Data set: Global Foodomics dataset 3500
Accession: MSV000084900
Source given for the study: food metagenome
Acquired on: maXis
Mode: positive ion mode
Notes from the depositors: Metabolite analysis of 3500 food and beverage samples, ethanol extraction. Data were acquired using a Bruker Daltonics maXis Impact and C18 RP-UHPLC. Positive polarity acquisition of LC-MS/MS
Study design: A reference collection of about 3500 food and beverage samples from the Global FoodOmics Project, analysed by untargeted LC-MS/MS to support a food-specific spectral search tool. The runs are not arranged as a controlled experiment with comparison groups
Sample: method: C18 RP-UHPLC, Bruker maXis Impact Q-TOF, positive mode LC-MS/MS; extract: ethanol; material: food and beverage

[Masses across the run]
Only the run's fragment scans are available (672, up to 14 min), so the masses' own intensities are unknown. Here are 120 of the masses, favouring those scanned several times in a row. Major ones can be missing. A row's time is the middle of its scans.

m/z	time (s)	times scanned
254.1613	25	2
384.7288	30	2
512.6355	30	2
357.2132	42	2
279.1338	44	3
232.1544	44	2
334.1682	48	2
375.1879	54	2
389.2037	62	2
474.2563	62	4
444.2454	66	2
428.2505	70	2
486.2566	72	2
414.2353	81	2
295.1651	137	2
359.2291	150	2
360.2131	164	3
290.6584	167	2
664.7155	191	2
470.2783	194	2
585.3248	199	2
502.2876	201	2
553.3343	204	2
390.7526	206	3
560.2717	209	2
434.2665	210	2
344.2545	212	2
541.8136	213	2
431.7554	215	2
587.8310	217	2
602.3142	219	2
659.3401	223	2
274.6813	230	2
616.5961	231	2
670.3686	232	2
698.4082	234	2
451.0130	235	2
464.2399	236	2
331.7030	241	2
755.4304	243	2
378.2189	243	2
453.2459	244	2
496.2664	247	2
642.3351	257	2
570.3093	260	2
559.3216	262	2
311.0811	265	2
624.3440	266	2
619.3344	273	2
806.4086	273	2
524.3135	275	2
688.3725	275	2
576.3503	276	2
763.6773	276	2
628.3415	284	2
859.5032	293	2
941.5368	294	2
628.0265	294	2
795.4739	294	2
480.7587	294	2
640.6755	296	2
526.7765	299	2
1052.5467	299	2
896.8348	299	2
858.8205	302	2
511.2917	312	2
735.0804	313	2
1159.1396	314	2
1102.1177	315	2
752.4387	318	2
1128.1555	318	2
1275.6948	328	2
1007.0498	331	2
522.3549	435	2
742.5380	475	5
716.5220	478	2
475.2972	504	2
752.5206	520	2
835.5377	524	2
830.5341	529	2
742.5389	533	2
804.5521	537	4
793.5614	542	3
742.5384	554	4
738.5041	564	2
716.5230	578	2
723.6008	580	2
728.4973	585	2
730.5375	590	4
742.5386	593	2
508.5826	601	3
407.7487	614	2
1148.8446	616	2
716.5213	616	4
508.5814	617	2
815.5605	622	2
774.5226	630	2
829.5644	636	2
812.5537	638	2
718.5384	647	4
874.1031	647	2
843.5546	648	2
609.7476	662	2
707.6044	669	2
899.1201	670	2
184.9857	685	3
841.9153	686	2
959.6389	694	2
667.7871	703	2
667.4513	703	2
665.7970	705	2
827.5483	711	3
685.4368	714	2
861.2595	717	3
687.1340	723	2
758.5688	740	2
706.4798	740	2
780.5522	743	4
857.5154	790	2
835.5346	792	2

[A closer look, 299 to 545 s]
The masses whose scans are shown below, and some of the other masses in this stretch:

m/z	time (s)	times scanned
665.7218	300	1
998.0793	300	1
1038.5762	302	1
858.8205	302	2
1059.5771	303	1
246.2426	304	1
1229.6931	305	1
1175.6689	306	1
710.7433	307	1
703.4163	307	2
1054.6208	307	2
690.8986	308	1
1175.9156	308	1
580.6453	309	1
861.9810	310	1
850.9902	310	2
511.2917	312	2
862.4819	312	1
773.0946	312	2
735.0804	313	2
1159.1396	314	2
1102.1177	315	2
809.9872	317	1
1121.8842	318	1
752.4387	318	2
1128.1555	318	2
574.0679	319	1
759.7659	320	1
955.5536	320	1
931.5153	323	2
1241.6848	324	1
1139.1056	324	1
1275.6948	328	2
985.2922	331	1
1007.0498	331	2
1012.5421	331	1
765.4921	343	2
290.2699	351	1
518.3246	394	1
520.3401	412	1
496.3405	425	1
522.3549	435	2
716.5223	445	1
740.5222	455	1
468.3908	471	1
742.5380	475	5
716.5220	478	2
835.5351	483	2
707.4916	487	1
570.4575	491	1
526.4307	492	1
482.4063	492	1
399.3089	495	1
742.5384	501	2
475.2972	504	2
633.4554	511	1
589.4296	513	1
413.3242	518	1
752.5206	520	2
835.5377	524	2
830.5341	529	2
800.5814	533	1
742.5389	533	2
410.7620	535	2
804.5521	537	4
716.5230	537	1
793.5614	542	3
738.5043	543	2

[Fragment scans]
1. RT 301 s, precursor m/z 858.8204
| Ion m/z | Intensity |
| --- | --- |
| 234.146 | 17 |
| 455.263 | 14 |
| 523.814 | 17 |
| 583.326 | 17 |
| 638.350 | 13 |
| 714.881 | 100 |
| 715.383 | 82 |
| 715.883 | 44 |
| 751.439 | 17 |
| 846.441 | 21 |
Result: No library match. No formula scored well.

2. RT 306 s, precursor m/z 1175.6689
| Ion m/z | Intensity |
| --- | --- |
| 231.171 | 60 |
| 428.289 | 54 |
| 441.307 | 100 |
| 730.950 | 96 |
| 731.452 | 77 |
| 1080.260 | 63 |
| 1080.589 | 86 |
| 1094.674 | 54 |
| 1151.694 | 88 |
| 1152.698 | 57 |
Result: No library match. No formula scored well.

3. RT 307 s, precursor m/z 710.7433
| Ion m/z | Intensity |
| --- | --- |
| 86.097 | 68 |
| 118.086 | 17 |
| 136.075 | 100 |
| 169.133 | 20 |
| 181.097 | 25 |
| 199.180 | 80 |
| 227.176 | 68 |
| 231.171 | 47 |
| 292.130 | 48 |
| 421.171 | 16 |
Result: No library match. No formula scored well. Small ions: 136.075 C8H10NO+, 118.086 C5H12NO2+, 86.097 C5H12N+. Possible markers: 136.075 (tyrosine immonium), 86.097 (leucine or isoleucine immonium).

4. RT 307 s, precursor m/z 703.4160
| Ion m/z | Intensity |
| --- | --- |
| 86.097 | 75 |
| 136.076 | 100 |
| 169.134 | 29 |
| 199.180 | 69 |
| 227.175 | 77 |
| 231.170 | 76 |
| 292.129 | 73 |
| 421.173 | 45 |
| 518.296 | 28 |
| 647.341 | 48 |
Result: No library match. No formula scored well. Small ions: 136.076 C8H10NO+, 86.097 C5H12N+. Possible markers: 136.076 (tyrosine immonium), 86.097 (leucine or isoleucine immonium).

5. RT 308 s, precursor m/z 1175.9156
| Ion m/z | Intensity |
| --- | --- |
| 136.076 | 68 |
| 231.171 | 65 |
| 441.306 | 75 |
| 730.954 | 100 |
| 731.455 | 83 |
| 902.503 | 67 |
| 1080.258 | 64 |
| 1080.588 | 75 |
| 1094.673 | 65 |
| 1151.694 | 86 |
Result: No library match. No formula scored well. Small ions: 136.076 C8H10NO+. Possible markers: 136.076 (tyrosine immonium).

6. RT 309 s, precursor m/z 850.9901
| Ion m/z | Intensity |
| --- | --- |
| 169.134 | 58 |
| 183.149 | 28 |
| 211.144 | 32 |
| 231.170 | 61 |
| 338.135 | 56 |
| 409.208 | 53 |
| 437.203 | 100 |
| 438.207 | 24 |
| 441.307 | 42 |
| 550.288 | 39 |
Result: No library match. No formula scored well. Small ions: 169.134 C9H17N2O+.

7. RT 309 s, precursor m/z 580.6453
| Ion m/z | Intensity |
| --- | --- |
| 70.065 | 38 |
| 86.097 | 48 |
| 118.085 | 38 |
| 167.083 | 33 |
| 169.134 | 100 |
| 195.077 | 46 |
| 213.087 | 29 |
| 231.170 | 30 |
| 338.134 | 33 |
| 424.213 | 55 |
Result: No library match. No formula scored well. Small ions: 169.134 C9H17N2O+, 70.065 C4H8N+. Possible markers: 70.065 (proline immonium).

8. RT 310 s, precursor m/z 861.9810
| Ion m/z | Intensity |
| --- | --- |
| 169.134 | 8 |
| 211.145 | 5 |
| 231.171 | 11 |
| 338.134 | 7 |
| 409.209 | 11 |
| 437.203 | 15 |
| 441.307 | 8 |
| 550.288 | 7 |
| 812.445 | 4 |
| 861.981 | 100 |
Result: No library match. No formula scored well. Small ions: 169.134 C9H17N2O+.

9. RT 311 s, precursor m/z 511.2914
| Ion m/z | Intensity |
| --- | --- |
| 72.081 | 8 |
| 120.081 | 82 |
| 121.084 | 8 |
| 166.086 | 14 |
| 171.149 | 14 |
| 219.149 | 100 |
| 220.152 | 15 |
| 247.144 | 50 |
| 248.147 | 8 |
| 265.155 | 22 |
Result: Tentatively Bilaid A, CC(C)C(NC(=O)C(N)Cc1ccccc1)C(=O)NC(C(=O)NC(Cc1ccccc1)C(=O)O)C(C)C or a related isomer (C28H38N4O5, [M+H]+). Estimated probability 0.70.
Assigned peaks: 72.081: C4H10N+; 120.081: C8H10N+; 166.086: C9H12NO2+; 171.149: C9H19N2O+; 219.149: C13H19N2O+; 247.144: C14H19N2O2+; 265.155: C14H21N2O3+

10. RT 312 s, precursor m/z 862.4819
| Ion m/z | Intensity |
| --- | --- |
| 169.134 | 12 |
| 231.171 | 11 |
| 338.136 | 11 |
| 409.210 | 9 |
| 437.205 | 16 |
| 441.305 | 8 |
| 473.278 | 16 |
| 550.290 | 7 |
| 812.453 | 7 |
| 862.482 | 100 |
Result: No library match. No formula scored well. Small ions: 169.134 C9H17N2O+.

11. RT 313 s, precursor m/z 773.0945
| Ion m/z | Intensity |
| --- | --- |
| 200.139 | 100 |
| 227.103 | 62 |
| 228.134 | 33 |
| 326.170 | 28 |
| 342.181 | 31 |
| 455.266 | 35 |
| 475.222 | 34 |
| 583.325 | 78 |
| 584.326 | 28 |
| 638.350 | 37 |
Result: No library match. No formula scored well.

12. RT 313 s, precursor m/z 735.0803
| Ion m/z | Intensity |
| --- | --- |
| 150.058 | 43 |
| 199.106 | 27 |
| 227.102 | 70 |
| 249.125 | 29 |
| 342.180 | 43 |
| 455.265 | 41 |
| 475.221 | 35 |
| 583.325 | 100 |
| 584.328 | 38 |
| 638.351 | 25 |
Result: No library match. No formula scored well.

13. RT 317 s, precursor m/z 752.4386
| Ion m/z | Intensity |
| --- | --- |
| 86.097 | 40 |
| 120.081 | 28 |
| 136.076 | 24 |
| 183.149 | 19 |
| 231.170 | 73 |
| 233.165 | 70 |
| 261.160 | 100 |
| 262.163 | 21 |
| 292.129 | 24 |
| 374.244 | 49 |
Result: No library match. No formula scored well. Small ions: 136.076 C8H10NO+, 120.081 C8H10N+, 86.097 C5H12N+. Possible markers: 136.076 (tyrosine immonium), 120.081 (phenylalanine immonium), 86.097 (leucine or isoleucine immonium).

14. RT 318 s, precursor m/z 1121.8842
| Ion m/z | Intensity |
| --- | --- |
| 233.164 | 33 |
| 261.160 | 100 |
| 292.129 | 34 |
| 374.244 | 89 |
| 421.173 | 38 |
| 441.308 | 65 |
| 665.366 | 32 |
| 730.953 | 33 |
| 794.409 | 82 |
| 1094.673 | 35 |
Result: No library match. No formula scored well.

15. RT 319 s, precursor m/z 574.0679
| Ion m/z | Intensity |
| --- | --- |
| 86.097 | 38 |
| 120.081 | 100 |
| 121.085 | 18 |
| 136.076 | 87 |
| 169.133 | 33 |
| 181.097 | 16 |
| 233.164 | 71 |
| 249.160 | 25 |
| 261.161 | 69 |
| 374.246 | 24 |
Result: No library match. No formula scored well. Small ions: 136.076 C8H10NO+, 120.081 C8H10N+, 86.097 C5H12N+. Possible markers: 136.076 (tyrosine immonium), 120.081 (phenylalanine immonium), 86.097 (leucine or isoleucine immonium).

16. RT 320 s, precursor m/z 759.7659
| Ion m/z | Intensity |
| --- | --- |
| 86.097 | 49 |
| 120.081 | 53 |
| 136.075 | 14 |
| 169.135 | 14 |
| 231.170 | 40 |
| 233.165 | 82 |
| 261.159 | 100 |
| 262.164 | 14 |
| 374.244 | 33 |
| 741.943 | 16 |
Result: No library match. No formula scored well. Small ions: 120.081 C8H10N+, 86.097 C5H12N+. Possible markers: 120.081 (phenylalanine immonium).

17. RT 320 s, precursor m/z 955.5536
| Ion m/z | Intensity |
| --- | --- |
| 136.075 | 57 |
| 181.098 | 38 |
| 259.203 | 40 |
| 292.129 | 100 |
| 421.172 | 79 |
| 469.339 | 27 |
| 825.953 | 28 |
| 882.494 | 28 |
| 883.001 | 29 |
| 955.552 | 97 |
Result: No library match. No formula scored well.

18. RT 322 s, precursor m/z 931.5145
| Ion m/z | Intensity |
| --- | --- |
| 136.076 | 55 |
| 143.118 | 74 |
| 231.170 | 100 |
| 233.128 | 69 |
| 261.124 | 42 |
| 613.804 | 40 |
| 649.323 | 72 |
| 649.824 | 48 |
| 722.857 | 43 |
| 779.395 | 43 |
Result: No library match. No formula scored well. Small ions: 143.118 C7H15N2O+, 136.076 C8H10NO+. Possible markers: 136.076 (tyrosine immonium).

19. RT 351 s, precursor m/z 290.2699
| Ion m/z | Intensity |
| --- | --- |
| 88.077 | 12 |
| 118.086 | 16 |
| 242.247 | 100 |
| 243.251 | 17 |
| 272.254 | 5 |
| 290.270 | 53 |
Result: Ion C16H36NO3+, likely [M+H]+ of C16H35NO3; structure open. Estimated probability 0.81. Likely class: Organonitrogen compounds.
Assigned peaks: 118.086: C5H12NO2+ (loss of C11H24O); 242.247: C15H32NO+ (loss of CH4O2); 290.270: C16H36NO3+ precursor
Structure candidates for C16H35NO3 [M+H]+, most likely first: N,N-bis(2-hydroxyethyl)dodecan-1-amine oxide, CCCCCCCCCCCC[N+]([O-])(CCO)CCO, p=46%; something else, p=54%

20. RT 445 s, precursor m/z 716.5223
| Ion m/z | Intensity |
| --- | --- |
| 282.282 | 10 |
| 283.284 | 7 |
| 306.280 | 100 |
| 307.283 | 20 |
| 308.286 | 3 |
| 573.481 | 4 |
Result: Ion C39H75NO8P+, likely [M+H]+ of C39H74NO8P; structure open. Estimated probability 0.96. Likely class: Glycerophospholipids.
Assigned peaks: 306.280: C20H36NO+

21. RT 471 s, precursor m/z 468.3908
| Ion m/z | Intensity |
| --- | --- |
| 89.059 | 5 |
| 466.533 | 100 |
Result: Best ion formula, uncertain: C24H54NO7+. A better scan would help confirm this. Much of the strong signal is not assigned to this ion.

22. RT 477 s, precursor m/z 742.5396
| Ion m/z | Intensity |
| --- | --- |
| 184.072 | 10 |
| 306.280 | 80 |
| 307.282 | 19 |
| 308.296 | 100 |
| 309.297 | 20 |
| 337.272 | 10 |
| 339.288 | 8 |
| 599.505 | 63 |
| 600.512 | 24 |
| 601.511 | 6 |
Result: Best ion formula, uncertain: C41H77NO8P+. Estimated probability 0.68. Likely class: Glycerophospholipids.
Assigned peaks: 184.072: C5H15NO4P+; 306.280: C20H36NO+; 308.296: C20H38NO+; 337.272: C21H37O3+; 339.288: C21H39O3+; 599.505: C39H67O4+; 600.512: C35H71NO4P+ (loss of C6H6O4)

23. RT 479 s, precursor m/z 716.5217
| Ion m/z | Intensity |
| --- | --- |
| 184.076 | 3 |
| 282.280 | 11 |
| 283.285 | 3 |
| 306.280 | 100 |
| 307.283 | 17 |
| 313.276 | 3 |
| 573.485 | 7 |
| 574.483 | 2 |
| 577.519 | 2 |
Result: Ion C39H75NO8P+, likely [M+H]+ of C39H74NO8P; structure open. Estimated probability 0.97. Likely class: Glycerophospholipids.
Assigned peaks: 282.280: C18H36NO+; 306.280: C20H36NO+; 573.485: C37H65O4+

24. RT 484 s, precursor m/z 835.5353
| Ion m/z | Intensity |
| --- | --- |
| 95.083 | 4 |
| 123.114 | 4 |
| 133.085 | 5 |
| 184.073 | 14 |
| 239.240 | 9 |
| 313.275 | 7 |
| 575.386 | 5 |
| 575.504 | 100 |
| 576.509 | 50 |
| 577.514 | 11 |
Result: A weak lead: PI 34:2, C43H79O13P, [M+H]+. Estimated probability 0.63.
Assigned peaks: 575.504: C37H67O4+

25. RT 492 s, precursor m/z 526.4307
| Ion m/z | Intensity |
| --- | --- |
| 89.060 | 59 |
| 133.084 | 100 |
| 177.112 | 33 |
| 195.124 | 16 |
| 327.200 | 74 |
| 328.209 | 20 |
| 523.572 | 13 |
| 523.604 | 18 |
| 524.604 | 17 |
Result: Composition C27H60NO8+; not identified further. A better scan would help confirm this.

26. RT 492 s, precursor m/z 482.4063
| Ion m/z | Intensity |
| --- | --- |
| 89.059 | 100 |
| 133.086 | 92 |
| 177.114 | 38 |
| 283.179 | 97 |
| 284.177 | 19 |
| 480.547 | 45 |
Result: Composition C25H56NO7+; not identified further. A better scan would help confirm this.

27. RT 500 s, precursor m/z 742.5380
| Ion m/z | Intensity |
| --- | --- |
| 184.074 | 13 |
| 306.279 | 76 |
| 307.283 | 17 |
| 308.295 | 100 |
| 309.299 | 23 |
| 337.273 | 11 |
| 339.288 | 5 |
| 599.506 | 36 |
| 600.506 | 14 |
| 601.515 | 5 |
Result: Best ion formula, uncertain: C41H77NO8P+. Estimated probability 0.68. Likely class: Glycerophospholipids.
Assigned peaks: 184.074: C5H15NO4P+; 306.279: C20H36NO+; 308.295: C20H38NO+; 337.273: C21H37O3+; 339.288: C21H39O3+; 599.506: C39H67O4+

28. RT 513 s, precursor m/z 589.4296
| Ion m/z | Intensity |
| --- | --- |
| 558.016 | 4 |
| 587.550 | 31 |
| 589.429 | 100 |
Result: Best ion formula, uncertain: C30H62NaO9+. Another ion of the same compound would help confirm this.

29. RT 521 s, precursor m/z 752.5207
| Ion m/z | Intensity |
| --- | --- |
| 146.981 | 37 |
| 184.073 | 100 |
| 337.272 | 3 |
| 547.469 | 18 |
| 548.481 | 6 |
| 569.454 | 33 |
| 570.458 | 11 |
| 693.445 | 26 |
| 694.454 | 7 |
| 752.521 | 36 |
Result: Best ion formula, uncertain: C42H75NO8P+. Estimated probability 0.50.
Assigned peaks: 184.073: C5H15NO4P+; 752.521: C42H75NO8P+ precursor

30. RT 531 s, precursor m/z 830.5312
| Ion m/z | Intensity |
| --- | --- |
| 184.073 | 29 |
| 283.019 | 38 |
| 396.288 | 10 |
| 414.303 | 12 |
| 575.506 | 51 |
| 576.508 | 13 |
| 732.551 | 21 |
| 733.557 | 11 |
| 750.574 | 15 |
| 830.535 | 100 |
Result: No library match. No formula scored well. Precursor loses SO3 to 750.574, H3PO4 to 732.551.

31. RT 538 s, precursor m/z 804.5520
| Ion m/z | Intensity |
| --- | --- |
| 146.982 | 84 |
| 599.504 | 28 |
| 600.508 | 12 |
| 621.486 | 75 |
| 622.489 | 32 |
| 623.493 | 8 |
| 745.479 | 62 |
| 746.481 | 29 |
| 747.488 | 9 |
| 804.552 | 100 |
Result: A weak lead: PC 36:4, C44H80NO8P, [M+Na]+. Estimated probability 0.60.
Assigned peaks: 146.982: C2H5NaO4P+; 599.504: C39H67O4+; 745.479: C41H71NaO8P+ (loss of C3H9N); 804.552: C44H80NNaO8P+ precursor

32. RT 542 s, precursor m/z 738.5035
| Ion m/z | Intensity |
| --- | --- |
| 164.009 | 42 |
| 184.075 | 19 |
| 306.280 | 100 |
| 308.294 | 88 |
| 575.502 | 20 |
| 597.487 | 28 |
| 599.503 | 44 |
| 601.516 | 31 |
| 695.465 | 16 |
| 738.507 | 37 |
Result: Best ion formula, uncertain: C39H74NNaO8P+. Estimated probability 0.80. Likely class: Glycerophospholipids.
Assigned peaks: 164.009: C2H8NNaO4P+; 306.280: C20H36NO+; 601.516: C37H70NaO4+ (loss of C2H4NO4P); 695.465: C37H69NaO8P+ (loss of C2H5N); 738.507: C39H74NNaO8P+ precursor

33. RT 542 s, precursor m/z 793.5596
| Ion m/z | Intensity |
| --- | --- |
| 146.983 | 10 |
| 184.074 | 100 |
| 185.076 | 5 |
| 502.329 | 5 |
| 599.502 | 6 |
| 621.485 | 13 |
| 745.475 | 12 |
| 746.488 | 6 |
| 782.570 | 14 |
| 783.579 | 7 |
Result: Best ion formula, uncertain: C45H79NO8P+.

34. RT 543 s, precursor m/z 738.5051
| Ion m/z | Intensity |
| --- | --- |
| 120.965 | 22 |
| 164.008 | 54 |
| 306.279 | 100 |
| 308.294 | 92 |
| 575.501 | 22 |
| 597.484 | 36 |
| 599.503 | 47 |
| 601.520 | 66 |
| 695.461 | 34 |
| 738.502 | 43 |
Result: Best ion formula, uncertain: C39H74NNaO8P+. Estimated probability 0.80. Likely class: Glycerophospholipids.
Assigned peaks: 164.008: C2H8NNaO4P+; 306.279: C20H36NO+; 308.294: C20H38NO+; 597.484: C37H66NaO4+ (loss of C2H8NO4P); 695.461: C37H69NaO8P+ (loss of C2H5N); 738.502: C39H74NNaO8P+ precursor

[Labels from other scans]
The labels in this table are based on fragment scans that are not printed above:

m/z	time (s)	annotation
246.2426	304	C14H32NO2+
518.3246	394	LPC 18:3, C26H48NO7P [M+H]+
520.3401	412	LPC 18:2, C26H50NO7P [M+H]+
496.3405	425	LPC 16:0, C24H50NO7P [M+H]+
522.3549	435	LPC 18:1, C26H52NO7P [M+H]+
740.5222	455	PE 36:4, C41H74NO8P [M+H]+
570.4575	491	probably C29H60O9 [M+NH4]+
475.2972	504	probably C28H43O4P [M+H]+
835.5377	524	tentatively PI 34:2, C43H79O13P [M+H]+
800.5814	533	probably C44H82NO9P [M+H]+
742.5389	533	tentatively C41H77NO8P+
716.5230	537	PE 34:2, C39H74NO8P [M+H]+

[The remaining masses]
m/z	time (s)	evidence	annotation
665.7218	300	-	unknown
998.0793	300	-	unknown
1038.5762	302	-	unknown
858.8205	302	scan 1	unknown
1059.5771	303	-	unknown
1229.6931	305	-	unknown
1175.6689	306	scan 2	unknown
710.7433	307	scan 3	unknown
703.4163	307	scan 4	unknown
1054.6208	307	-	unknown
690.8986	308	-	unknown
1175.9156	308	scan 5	unknown
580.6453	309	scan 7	unknown
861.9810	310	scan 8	unknown
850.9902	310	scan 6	unknown
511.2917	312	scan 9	tentatively Bilaid A or an isomer, C28H38N4O5 [M+H]+
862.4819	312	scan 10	unknown
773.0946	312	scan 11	unknown
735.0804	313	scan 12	unknown
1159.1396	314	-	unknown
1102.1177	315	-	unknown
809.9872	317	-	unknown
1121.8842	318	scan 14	unknown
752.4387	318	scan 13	unknown
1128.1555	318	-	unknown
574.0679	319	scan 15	unknown
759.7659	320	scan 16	unknown
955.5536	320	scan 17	unknown
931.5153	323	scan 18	unknown
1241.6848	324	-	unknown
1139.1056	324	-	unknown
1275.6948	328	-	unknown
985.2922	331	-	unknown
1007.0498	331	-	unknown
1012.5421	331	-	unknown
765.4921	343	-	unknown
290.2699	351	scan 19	probably C16H35NO3 [M+H]+
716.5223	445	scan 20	probably C39H74NO8P [M+H]+
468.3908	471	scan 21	tentatively C24H54NO7+ (the spectrum may be mixed)
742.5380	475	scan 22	tentatively C41H77NO8P+
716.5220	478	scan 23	probably C39H74NO8P [M+H]+
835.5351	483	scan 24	tentatively PI 34:2, C43H79O13P [M+H]+
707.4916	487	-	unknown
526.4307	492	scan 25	probably C27H60NO8+
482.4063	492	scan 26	probably C25H56NO7+
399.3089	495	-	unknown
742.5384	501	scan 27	tentatively C41H77NO8P+
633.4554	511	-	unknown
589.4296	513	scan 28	tentatively C30H62NaO9+
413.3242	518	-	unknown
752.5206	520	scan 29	tentatively C42H75NO8P+
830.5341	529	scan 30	unknown
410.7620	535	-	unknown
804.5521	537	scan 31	tentatively PC 36:4, C44H80NO8P [M+Na]+
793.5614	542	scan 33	perhaps an isotope peak of C45H79NO8P+
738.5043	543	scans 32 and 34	tentatively C39H74NNaO8P+